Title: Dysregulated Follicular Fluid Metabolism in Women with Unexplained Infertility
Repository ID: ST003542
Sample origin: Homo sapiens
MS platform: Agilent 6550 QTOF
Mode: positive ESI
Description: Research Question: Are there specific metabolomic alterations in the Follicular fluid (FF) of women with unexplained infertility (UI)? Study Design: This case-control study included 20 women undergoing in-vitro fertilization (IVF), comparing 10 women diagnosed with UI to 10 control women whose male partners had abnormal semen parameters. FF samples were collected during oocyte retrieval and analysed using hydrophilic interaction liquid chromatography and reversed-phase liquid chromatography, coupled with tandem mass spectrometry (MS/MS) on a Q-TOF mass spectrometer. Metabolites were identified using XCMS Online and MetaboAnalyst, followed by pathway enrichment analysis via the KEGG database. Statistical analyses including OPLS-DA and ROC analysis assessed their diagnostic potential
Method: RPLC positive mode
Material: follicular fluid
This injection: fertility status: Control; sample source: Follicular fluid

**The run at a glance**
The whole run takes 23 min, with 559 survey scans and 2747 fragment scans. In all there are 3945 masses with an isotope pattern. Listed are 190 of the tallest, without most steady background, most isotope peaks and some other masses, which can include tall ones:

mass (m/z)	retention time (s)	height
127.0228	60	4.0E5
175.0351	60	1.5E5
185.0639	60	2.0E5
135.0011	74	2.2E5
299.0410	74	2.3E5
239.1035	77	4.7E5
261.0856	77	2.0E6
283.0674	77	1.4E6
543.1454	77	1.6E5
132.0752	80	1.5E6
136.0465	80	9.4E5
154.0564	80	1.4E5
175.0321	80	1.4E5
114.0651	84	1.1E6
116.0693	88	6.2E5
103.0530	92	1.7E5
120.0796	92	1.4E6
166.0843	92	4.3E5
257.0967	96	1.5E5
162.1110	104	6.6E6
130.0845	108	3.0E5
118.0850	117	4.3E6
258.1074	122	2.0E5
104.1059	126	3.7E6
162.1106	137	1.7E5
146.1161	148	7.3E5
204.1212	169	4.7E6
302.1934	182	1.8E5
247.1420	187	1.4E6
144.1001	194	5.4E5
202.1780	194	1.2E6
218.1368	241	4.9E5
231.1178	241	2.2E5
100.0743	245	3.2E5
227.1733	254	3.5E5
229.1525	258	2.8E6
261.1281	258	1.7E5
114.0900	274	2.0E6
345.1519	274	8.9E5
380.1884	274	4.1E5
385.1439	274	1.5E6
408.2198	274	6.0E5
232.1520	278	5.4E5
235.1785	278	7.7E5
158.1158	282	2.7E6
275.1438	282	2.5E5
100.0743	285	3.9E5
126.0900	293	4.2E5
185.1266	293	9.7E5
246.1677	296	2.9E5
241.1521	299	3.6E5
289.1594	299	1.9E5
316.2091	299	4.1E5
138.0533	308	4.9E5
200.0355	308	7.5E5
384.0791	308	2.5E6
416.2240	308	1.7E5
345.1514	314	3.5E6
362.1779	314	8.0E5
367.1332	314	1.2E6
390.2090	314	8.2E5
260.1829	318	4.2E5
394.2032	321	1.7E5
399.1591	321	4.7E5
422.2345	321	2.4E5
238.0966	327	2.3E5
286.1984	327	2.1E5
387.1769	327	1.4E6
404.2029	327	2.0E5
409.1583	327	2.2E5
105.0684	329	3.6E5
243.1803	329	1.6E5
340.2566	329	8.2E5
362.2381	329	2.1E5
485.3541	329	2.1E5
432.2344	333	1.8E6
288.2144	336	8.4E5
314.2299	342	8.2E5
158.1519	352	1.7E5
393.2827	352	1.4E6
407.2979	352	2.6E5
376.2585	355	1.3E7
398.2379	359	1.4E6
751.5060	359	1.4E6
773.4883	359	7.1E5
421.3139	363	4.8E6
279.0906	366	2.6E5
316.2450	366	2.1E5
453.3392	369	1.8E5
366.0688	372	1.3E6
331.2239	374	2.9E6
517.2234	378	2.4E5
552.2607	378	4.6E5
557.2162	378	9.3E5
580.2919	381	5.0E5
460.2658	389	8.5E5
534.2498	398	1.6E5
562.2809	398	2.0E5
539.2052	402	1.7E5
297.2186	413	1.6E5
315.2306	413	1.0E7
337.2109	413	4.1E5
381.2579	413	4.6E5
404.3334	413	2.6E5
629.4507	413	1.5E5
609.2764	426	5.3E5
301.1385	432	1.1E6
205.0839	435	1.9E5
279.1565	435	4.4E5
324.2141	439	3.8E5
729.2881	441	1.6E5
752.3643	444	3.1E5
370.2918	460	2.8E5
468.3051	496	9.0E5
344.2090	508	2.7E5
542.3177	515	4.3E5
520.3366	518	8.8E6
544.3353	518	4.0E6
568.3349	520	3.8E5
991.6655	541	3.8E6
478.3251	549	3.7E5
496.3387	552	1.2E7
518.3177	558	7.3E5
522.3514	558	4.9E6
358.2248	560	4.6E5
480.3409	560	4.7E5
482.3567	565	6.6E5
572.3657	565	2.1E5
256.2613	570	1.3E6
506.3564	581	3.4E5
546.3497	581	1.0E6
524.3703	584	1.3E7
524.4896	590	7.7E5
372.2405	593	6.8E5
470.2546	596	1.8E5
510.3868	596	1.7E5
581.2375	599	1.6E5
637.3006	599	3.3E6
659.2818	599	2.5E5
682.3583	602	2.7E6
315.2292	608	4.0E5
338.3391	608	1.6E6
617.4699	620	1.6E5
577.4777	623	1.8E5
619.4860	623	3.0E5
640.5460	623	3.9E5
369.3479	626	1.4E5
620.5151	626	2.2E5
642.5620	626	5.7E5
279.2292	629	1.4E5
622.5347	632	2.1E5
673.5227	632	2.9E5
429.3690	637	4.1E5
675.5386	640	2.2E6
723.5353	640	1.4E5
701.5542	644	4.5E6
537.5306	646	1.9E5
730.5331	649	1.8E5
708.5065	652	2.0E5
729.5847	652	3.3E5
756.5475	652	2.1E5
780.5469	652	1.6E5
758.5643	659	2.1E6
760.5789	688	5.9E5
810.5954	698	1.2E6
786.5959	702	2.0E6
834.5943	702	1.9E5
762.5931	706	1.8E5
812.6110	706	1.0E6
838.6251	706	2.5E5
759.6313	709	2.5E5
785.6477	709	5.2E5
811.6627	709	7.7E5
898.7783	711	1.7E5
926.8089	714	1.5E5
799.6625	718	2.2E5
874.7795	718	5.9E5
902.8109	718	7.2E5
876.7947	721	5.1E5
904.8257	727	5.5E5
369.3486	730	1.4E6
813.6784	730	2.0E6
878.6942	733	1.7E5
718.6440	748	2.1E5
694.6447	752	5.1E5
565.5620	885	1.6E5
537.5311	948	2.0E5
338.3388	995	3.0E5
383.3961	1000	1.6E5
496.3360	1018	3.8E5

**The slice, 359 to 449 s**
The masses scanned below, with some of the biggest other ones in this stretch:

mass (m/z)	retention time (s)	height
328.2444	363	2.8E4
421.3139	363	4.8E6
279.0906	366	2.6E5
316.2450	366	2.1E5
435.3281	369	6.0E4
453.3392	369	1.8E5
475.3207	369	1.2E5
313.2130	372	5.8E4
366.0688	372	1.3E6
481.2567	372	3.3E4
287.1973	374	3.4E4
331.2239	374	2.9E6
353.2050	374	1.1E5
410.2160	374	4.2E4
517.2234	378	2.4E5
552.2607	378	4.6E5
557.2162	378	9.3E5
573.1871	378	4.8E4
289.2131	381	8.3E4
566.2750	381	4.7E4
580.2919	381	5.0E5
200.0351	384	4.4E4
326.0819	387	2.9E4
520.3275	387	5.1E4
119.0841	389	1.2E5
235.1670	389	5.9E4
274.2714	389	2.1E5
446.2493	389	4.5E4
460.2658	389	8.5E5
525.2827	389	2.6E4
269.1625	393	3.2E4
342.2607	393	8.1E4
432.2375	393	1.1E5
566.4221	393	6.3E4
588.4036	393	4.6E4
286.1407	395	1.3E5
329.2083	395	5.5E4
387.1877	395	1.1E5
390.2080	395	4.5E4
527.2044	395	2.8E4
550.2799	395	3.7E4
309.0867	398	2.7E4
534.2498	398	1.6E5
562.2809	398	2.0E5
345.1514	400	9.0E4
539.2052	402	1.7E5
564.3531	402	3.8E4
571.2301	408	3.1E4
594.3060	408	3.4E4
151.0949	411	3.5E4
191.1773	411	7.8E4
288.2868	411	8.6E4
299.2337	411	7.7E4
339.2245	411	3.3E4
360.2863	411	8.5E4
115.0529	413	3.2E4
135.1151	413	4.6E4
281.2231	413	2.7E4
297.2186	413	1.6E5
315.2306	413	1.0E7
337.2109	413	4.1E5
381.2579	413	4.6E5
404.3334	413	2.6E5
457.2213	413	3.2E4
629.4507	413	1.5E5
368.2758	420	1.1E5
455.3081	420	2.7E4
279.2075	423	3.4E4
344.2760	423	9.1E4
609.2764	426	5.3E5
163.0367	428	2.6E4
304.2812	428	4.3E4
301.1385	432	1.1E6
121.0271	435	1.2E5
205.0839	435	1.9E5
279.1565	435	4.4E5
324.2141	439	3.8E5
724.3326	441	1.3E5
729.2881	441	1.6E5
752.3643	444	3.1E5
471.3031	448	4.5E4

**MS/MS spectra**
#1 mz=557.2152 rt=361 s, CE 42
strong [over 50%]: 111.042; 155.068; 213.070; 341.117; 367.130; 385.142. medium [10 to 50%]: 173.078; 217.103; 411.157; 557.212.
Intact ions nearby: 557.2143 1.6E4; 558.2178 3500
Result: Likely formula C24H38O13 ([M+Na]+, ion C24H38NaO13+).
Fragment ions:
- 557.212 precursor
- 411.157 C18H28NaO9+
- 385.142 C16H26NaO9+
- 367.130 C16H24NaO8+
- 341.117 C14H22NaO8+
- 217.103 C8H18NaO5+
- 213.070 C8H14NaO5+
- 173.078 C8H13O4+
- 155.068 C8H11O3+
- 111.042 C6H7O2+
Ranked candidates for C24H38O13 [M+Na]+:
- O=C(O)CCCCC(=O)OCCOC(=O)CCCCC(=O)OCCOC(=O)CCCCC(=O)OCCO (in silico) 17%
- none of these 83%

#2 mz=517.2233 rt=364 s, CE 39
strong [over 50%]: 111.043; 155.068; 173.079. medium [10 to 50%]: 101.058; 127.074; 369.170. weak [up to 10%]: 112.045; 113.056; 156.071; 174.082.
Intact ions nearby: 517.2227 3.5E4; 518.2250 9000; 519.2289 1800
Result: Comes out with scan 1, and the two masses fit one molecule, C24H38O13, as [M+Na]+ there and [M+H-H2O]+ here. The ion is then C24H37O12+.
Fragment ions:
- 369.170 C15H29O10+
- 173.079 C8H13O4+
- 155.068 C8H11O3+
- 127.074 C7H11O2+
- 111.043 C6H7O2+
- 101.058 C5H9O2+
Ranked candidates for C24H36O12 [M+H]+:
- O=C1CCCCC(=O)OCCOC(=O)CCCCC(=O)OCCOC(=O)CCCCC(=O)OCCO1 (in silico) 17%
- none of these 83%

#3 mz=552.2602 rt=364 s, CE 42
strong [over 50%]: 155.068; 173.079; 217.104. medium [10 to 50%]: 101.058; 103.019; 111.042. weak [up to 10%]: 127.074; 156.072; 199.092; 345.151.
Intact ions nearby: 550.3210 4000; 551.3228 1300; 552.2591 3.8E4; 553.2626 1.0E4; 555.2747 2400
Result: Elutes with scan 1, and the two masses fit one molecule, C24H38O13, as [M+Na]+ there and [M+NH4]+ here. So this ion is probably C24H42NO13+.
Fragment ions:
- 345.151 C16H25O8+
- 217.104 C10H17O5+
- 173.079 C8H13O4+
- 155.068 C8H11O3+
- 127.074 C7H11O2+
- 111.042 C6H7O2+
- 101.058 C5H9O2+
Ranked candidates for C24H38O13 [M+NH4]+:
- O=C(O)CCCCC(=O)OCCOC(=O)CCCCC(=O)OCCOC(=O)CCCCC(=O)OCCO (in silico) 8%
- O=C(O)CCCCC(=O)OCCOCCOC(=O)CCCCC(=O)OCCOC(=O)CCCCC(=O)O (in silico) 3%
- none of these 89%

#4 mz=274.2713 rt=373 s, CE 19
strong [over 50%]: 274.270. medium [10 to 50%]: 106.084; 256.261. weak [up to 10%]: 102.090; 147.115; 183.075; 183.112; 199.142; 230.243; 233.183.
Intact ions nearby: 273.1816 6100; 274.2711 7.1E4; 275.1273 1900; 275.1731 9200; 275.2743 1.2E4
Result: Ion formula C16H36NO2+; adduct and structure open.
Fragment ions:
- 274.270 precursor
- 256.261 C16H34NO+
- 106.084 C4H12NO2+
- 102.090 C5H12NO+

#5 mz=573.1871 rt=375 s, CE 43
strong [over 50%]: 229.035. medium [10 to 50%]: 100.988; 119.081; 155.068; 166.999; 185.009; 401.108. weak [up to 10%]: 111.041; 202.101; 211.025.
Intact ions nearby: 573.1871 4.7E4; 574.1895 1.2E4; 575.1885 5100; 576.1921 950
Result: This mass peaks at the same time as that of scan 1, and the two masses fit one molecule, C24H38O13, as [M+Na]+ there and [M+K]+ here. That would make the ion C24H38KO13+.

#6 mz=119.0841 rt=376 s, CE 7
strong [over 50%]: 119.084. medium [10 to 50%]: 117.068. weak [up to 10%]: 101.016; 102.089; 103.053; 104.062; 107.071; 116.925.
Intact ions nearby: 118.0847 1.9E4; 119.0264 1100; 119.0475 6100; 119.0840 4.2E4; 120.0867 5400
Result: Ion formula C9H11+; adduct and structure open. A better scan would help confirm this.

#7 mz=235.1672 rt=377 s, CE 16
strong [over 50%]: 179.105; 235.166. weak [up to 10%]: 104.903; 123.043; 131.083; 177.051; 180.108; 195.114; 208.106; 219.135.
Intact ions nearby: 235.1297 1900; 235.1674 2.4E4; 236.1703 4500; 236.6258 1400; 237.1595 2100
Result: Likely formula C15H22O2 ([M+H]+, ion C15H23O2+).
Fragment ions:
- 235.166 precursor
- 219.135 C14H19O2+
- 179.105 C11H15O2+
- 123.043 C7H7O2+

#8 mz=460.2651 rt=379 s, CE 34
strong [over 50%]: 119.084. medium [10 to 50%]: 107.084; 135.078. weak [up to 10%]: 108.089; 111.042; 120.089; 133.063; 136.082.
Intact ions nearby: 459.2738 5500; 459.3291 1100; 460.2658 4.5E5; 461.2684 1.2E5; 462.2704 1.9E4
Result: Tentative composition C26H38NO6+. A better scan would help confirm this.
Fragment ions:
- 135.078 C9H11O+
- 119.084 C9H11+
- 107.084 C8H11+

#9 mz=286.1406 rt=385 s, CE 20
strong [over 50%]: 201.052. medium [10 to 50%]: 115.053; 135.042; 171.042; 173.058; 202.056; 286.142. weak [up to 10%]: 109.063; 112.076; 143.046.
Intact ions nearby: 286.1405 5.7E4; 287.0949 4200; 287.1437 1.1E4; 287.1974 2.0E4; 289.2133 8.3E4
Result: Ion formula C17H20NO3+; adduct and structure open.
Fragment ions:
- 286.142 precursor
- 201.052 C12H9O3+
- 173.058 C11H9O2+
- 171.042 C11H7O2+
- 135.042 C8H7O2+
- 115.053 C9H7+
- 109.063 C7H9O+

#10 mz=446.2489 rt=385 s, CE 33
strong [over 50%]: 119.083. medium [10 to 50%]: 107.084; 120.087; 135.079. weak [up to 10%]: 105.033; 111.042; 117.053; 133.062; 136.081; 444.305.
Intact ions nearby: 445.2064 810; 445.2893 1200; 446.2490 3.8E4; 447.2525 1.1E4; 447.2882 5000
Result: Likely formula C25H32O6 ([M+NH4]+, ion C25H36NO6+).
Fragment ions:
- 135.079 C9H11O+
- 119.083 C9H11+
- 117.053 C5H9O3+
- 111.042 C6H7O2+
- 107.084 C8H11+
- 105.033 C7H5O+
Ranked candidates for C25H32O6 [M+NH4]+:
- Cc1ccc(C2OC(C(O)CO)C3OC(c4ccc(C)c(C)c4)OC(C)C3O2)cc1C 13%
- Cc1ccc(C2OC3COC(c4ccc(C(C)C)cc4)OC3C(C(O)CO)O2)cc1C 9%
- Cc1ccc(C2OCC3OC(c4ccc(C(C)C)cc4)OC(C(O)CO)C3O2)cc1C 5%
- none of these 73%

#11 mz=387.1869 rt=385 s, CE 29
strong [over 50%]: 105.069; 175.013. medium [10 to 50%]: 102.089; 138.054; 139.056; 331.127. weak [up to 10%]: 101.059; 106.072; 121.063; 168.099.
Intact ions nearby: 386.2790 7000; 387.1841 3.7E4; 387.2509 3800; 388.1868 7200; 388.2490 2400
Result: Tentative composition C21H27N2O5+. A better scan would help confirm this.
Fragment ions:
- 138.054 C7H8NO2+
- 121.063 C8H9O+
- 105.069 C8H9+
- 102.089 C5H12NO+
- 101.059 C5H9O2+
Ranked candidates for C21H26N2O5 [M+H]+:
- COc1cc(C(=O)N(CCCC(=O)O)C(=O)C(C)C(C)C)c2ccccc2n1 12%
- none of these 88%

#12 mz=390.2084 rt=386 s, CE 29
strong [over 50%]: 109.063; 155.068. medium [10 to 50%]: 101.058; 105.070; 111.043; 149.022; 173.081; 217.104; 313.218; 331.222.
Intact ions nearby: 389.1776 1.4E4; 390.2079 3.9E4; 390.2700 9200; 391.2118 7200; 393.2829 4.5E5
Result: Tentative composition C18H32NO8+. The call may need more than this one scan.
Fragment ions:
- 217.104 C10H17O5+
- 173.081 C11H11NO+•
- 155.068 C8H11O3+
- 149.022 C8H5O3+
- 111.043 C6H7O2+
- 109.063 C7H9O+
- 101.058 C5H9O2+

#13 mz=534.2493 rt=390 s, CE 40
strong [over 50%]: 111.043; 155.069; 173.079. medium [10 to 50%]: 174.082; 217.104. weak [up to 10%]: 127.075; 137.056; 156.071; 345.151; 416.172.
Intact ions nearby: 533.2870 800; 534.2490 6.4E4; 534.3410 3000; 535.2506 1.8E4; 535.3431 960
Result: Tentative composition C24H40NO12+. This ion alone may not settle the call.
Fragment ions:
- 416.172 C15H30NO12+
- 345.151 C16H25O8+
- 217.104 C10H17O5+
- 173.079 C8H13O4+
- 155.069 C8H11O3+
- 127.075 C7H11O2+
- 111.043 C6H7O2+

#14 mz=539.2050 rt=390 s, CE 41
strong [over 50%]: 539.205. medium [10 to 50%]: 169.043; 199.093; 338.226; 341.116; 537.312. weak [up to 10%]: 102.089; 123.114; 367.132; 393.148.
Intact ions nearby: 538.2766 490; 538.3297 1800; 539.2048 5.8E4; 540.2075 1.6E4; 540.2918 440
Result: Tentative composition C24H36NaO12+.
Fragment ions:
- 539.205 precursor
- 393.148 C18H26NaO8+
- 341.116 C14H22NaO8+
- 199.093 C8H16NaO4+

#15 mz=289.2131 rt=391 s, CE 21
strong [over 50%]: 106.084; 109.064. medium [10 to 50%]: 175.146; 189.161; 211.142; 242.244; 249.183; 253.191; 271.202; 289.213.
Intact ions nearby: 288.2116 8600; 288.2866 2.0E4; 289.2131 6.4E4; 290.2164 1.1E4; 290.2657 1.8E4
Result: Ion formula C19H29O2+; adduct and structure open.
Fragment ions:
- 289.213 precursor
- 271.202 C19H27O+
- 253.191 C19H25+
- 249.183 C16H25O2+
- 189.161 C14H21+
- 175.146 C13H19+
- 109.064 C7H9O+

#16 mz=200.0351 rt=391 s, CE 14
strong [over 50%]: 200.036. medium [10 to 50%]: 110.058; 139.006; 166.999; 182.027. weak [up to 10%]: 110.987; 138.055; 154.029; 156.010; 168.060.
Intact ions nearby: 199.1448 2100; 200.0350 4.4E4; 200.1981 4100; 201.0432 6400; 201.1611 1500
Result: Tentative composition C8H10NO3S+. The call may need more than this one scan.

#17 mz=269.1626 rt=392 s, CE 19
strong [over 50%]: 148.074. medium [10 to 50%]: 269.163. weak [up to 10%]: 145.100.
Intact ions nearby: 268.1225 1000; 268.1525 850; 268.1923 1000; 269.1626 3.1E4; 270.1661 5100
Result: Michler`s ketone, CN(C)c1ccc(C(=O)c2ccc(N(C)C)cc2)cc1; C17H20N2O, [M+H]+. No standard was run.
Fragment ions:
- 269.163 precursor
- 148.074 C9H10NO+ (piece *C(=O)c1ccc(N(C)C)cc1)
Ranked candidates for C17H20N2O [M+H]+:
- Michler`s ketone, CN(C)c1ccc(C(=O)c2ccc(N(C)C)cc2)cc1 91%
- none of these 9%

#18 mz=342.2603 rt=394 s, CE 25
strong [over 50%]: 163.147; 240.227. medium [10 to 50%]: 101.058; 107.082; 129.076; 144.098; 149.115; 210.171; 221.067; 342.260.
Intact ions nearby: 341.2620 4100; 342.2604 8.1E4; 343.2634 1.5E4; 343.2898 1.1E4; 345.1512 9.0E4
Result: Tentative composition C19H36NO4+.

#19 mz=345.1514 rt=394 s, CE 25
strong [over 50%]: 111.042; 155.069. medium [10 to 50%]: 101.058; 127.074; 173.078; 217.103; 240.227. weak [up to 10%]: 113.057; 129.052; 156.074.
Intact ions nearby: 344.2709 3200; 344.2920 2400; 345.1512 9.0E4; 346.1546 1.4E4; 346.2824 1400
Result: Tentative composition C16H25O8+.
Fragment ions:
- 173.078 C8H13O4+
- 155.069 C8H11O3+
- 129.052 C6H9O3+
- 127.074 C7H11O2+
- 111.042 C6H7O2+
- 101.058 C5H9O2+

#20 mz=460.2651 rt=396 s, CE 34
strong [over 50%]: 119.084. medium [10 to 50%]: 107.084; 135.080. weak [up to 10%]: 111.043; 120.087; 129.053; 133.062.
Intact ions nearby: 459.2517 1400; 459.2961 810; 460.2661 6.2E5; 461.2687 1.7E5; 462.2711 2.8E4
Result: By mass alone: 135.080 C9H11O+, 119.084 C9H11+, 111.043 C6H7O2+, 107.084 C8H11+.

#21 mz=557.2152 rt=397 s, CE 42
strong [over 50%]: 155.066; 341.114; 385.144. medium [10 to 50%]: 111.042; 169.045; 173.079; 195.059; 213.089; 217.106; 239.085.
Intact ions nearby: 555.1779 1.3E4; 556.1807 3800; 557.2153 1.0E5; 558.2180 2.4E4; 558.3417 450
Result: Likely formula C24H38O13 ([M+Na]+, ion C24H38NaO13+). Likely class: Carboxylic acids and derivatives.
Fragment ions:
- 239.085 C10H16NaO5+
- 213.089 C14H13O2+
- 173.079 C8H13O4+
- 169.045 C6H10NaO4+
- 155.066 C6H12NaO3+
- 111.042 C6H7O2+
Ranked candidates for C24H38O13 [M+Na]+:
- O=C(O)CCCCC(=O)OCCOC(=O)CCCCC(=O)OCCOC(=O)CCCCC(=O)OCCO (in silico) 17%
- none of these 83%

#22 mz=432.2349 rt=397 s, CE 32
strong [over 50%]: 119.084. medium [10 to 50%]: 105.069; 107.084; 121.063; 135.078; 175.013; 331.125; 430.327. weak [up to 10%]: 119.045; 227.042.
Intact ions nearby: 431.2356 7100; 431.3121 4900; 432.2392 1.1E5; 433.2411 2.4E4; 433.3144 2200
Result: Tentative composition C24H34NO6+.
Fragment ions:
- 135.078 C9H11O+
- 121.063 C8H9O+
- 119.084 C9H11+
- 107.084 C8H11+
- 105.069 C8H9+

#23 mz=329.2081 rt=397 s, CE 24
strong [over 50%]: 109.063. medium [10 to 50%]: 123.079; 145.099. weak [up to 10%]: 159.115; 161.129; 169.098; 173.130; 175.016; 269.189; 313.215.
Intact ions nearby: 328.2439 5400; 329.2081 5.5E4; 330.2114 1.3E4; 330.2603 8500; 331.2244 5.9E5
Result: Likely formula C21H28O3 ([M+H]+, ion C21H29O3+).
Fragment ions:
- 173.130 C13H17+
- 159.115 C12H15+
- 145.099 C11H13+
- 123.079 C8H11O+
- 109.063 C7H9O+
Ranked candidates:
- CC(=O)C12OC1CC1C3CCC4=CC(=O)CCC4(C)C3CCC12C as [M+H]+ 22%
- CC12CCC(=O)C=C1CCC1C2CCC2(C)C1CCC21OCC1=O as [M+H]+ 12%
- CC(=O)C1(OO)CCC2C3CCC4=CC(=O)CCC4(C)C3CCC21C as [M+H-H2O]+ 6%
- 21-Hydroxypregna-4,16-diene-3,20-dione, CC12CCC(=O)C=C1CCC1C2CCC2(C)C(C(=O)CO)=CCC12 as [M+H]+ 5%
- none of these 55%

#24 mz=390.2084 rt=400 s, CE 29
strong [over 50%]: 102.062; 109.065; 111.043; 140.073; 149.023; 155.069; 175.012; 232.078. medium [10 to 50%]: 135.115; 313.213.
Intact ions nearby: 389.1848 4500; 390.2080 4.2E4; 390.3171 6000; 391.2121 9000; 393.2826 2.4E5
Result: Tentative composition C18H32NO8+. The call may need more than this one scan.

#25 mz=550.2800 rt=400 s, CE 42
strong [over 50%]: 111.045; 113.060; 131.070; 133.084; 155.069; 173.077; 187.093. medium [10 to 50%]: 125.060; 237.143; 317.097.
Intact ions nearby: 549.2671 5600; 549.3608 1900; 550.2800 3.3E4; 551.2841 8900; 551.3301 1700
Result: Unassigned.

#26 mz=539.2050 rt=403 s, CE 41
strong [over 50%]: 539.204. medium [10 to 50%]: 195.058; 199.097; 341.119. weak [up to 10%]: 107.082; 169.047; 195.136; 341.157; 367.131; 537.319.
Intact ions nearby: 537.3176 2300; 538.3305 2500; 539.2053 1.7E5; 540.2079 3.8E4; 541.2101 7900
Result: Tentative composition C24H36NaO12+. This ion alone may not settle the call.

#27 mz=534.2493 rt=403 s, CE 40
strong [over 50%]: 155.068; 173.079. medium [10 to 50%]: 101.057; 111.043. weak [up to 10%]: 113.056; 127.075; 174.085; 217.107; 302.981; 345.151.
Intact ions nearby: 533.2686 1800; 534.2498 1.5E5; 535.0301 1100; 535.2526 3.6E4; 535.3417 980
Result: Tentative composition C24H40NO12+. This ion alone may not settle the call.
Fragment ions:
- 345.151 C16H25O8+
- 173.079 C8H13O4+
- 155.068 C8H11O3+
- 111.043 C6H7O2+

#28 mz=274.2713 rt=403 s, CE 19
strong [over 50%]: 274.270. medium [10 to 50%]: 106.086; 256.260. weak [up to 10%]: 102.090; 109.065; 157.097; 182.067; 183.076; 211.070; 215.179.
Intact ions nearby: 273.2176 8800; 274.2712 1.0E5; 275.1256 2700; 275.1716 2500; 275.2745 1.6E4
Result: Tentative composition C16H36NO2+.

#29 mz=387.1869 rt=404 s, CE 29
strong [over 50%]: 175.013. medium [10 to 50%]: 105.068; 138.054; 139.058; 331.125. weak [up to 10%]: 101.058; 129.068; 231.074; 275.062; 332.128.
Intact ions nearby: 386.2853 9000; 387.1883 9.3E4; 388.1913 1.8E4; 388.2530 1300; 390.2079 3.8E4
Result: Precursor loses C4H8 to 331.125. By mass alone: 138.054 C7H8NO2+, 129.068 C10H9+, 105.068 C8H9+.

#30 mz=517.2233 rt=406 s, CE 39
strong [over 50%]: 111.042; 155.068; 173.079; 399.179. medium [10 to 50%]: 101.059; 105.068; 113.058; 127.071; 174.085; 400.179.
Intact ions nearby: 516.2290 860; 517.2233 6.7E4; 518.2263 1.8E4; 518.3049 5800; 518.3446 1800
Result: This mass peaks at the same time as that of scan 1, and together they fit one molecule, C24H38O13, as [M+Na]+ there and [M+H-H2O]+ here. The ion is then C24H37O12+.
Fragment ions:
- 399.179 C16H31O11+
- 173.079 C8H13O4+
- 155.068 C8H11O3+
- 113.058 C6H9O2+
- 111.042 C6H7O2+
- 105.068 C8H9+
- 101.059 C5H9O2+
Ranked candidates for C24H36O12 [M+H]+:
- O=C1CCCCC(=O)OCCOC(=O)CCCCC(=O)OCCOC(=O)CCCCC(=O)OCCO1 (in silico) 17%
- none of these 83%

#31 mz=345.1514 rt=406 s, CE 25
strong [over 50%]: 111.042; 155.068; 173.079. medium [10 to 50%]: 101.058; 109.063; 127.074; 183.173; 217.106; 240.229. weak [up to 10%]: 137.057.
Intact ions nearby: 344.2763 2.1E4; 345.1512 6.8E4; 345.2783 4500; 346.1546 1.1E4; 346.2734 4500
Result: Tentative composition C16H25O8+.
Fragment ions:
- 183.173 C12H23O+
- 173.079 C8H13O4+
- 155.068 C8H11O3+
- 137.057 C8H9O2+
- 127.074 C7H11O2+
- 111.042 C6H7O2+
- 109.063 C7H9O+
- 101.058 C5H9O2+

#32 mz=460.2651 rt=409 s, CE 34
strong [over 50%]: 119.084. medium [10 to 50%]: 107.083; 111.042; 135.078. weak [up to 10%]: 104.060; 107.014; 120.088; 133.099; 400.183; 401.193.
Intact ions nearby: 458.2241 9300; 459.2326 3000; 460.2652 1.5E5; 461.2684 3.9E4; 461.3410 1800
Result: Tentative composition C26H38NO6+.
Fragment ions:
- 401.193 C23H29O6+
- 135.078 C9H11O+
- 133.099 C10H13+
- 119.084 C9H11+
- 111.042 C6H7O2+
- 107.083 C8H11+

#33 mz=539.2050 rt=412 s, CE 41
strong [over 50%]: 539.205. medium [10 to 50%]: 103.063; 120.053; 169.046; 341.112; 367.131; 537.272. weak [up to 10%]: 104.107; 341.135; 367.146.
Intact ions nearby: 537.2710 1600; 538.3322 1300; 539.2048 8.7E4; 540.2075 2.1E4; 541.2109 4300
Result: Tentative composition C24H36NaO12+. This ion alone may not settle the call.

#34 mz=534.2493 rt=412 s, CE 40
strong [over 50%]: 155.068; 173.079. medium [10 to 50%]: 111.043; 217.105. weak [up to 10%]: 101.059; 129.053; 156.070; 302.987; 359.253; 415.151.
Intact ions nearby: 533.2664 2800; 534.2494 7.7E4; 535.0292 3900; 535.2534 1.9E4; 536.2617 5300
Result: By mass alone: 111.043 C6H7O2+, 101.059 C5H9O2+.

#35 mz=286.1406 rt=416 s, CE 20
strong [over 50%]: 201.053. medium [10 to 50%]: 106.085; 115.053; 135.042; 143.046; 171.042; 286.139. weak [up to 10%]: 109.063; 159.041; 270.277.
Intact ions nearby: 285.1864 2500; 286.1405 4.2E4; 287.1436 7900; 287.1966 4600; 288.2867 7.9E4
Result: Likely Piperine, O=C(C=CC=Cc1ccc2c(c1)OCO2)N1CCCCC1 (C17H19NO3, [M+H]+). Likely class: Benzodioxoles.
Fragment ions:
- 286.139 precursor
- 201.053 C12H9O3+ (piece *C(=O)C=CC=Cc1ccc2c(c1)OCO2)
- 171.042 C11H7O2+
- 159.041 C10H7O2+
- 135.042 C8H7O2+
- 115.053 C9H7+
- 106.085 C4H12NO2+
Ranked candidates for C17H19NO3 [M+H]+:
- Piperine, O=C(C=CC=Cc1ccc2c(c1)OCO2)N1CCCCC1 88%
- none of these 12%

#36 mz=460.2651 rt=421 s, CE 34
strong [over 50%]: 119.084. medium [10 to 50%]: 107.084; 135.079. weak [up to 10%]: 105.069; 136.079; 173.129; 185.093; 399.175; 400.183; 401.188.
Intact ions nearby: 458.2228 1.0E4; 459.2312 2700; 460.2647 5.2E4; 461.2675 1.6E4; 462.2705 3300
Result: Tentative composition C26H38NO6+.
Fragment ions:
- 185.093 C13H13O+
- 135.079 C9H11O+
- 119.084 C9H11+
- 107.084 C8H11+
- 105.069 C8H9+

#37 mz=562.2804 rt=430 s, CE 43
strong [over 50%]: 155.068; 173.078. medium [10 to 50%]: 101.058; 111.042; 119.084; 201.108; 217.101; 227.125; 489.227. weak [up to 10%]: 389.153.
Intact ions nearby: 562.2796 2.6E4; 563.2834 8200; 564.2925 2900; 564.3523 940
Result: By mass alone: 119.084 C9H11+.

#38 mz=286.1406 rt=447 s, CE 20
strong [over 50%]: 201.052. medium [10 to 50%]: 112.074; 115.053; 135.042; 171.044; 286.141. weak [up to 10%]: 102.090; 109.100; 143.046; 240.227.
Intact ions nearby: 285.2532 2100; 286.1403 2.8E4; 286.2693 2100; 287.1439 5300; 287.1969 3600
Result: Likely Piperine, O=C(C=CC=Cc1ccc2c(c1)OCO2)N1CCCCC1 (C17H19NO3, [M+H]+).
Fragment ions:
- 286.141 precursor
- 201.052 C12H9O3+ (piece *C(=O)C=CC=Cc1ccc2c(c1)OCO2)
- 135.042 C8H7O2+
- 115.053 C9H7+
- 112.074 C6H10NO+ (piece *C(=O)N1CCCCC1)
- 109.100 C8H13+
- 102.090 C5H12NO+
Ranked candidates for C17H19NO3 [M+H]+:
- Piperine, O=C(C=CC=Cc1ccc2c(c1)OCO2)N1CCCCC1 90%
- none of these 10%

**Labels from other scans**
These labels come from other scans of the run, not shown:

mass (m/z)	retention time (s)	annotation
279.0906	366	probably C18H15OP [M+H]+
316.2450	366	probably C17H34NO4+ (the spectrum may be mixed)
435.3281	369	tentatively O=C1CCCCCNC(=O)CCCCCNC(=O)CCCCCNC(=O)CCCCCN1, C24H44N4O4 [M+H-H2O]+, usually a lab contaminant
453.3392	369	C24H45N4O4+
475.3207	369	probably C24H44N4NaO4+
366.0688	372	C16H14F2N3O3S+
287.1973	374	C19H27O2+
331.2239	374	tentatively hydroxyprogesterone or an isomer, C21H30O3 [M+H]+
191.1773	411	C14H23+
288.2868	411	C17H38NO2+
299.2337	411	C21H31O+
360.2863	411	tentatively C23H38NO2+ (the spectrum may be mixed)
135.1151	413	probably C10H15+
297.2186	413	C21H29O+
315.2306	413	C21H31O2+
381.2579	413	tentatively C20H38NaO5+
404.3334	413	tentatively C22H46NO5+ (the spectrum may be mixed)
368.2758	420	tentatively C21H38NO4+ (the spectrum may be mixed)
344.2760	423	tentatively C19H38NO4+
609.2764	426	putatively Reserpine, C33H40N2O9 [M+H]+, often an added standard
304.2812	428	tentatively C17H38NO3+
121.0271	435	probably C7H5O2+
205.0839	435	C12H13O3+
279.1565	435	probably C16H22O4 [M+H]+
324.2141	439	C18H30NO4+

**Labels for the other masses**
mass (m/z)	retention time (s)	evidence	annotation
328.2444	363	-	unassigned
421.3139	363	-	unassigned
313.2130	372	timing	probably [M+H-H2O]+ of the molecule that gives 331.2239 (tentatively hydroxyprogesterone or an isomer)
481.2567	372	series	probably a PEG-type polymer or detergent, one of a series 44.026 Da apart in neutral mass
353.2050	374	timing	probably [M+Na]+ of the molecule that gives 331.2239 (tentatively hydroxyprogesterone or an isomer)
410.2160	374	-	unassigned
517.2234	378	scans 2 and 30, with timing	probably [M+H-H2O]+ of the molecule that gives 557.2162 (C24H38O13)
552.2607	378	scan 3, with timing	probably [M+NH4]+ of the molecule that gives 557.2162 (C24H38O13)
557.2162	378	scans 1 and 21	probably C24H38O13 [M+Na]+
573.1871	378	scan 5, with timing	probably [M+K]+ of the molecule that gives 557.2162 (C24H38O13)
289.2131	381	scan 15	C19H29O2+
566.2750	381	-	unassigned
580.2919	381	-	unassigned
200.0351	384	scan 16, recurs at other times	tentatively C8H10NO3S+ (perhaps background, or a peak's tail)
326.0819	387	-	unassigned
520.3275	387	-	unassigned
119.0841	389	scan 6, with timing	C9H11+, probably an in-source fragment of the molecule that gives 460.2658 (tentatively C26H38NO6+)
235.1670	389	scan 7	probably C15H22O2 [M+H]+
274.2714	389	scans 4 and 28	C16H36NO2+
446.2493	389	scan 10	probably C25H32O6 [M+NH4]+
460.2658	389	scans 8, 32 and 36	tentatively C26H38NO6+
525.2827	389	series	probably a PEG-type polymer or detergent, one of a series 44.026 Da apart in neutral mass
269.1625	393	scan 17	Michler`s ketone, C17H20N2O [M+H]+, usually a lab contaminant
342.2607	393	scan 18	tentatively C19H36NO4+
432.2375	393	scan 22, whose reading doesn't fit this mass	unassigned
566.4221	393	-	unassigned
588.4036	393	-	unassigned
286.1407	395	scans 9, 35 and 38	likely Piperine, C17H19NO3 [M+H]+
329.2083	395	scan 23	probably C21H28O3 [M+H]+
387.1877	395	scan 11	tentatively C21H27N2O5+
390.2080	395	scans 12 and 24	tentatively C18H32NO8+
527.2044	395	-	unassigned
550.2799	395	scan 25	unassigned
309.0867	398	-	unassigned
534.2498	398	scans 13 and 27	tentatively C24H40NO12+
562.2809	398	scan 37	unassigned
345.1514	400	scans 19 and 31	tentatively C16H25O8+
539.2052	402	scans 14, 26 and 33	tentatively C24H36NaO12+
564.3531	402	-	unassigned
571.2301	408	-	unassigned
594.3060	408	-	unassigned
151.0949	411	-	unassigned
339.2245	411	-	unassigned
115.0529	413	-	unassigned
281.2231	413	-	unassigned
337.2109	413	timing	probably [M+Na]+ of the molecule that gives 315.2306 (C21H30O2)
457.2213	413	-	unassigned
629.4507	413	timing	probably [2M+H]+ of the molecule that gives 315.2306 (C21H30O2)
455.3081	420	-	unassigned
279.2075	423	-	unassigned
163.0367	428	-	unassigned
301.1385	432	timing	probably [M+Na]+ of the molecule that gives 279.1565 (C16H22O4)
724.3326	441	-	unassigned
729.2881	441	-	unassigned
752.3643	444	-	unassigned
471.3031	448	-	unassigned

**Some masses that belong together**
- At 374 s, 3 masses probably come from one molecule, tentatively hydroxyprogesterone or an isomer (C21H30O3): 331.2239 [M+H]+, 353.2050 [M+Na]+ and 313.2130 [M+H-H2O]+.
- At 378 s, 4 masses probably come from one molecule, C24H38O13: 557.2162 [M+Na]+, 552.2607 [M+NH4]+, 573.1871 [M+K]+ and 517.2234 [M+H-H2O]+.
- At 413 s, 3 masses probably come from one molecule, C21H30O2: 315.2306 [M+H]+, 337.2109 [M+Na]+ and 629.4507 [2M+H]+.
- At 435 s, 2 masses probably come from one molecule, C16H22O4: 279.1565 [M+H]+ and 301.1385 [M+Na]+.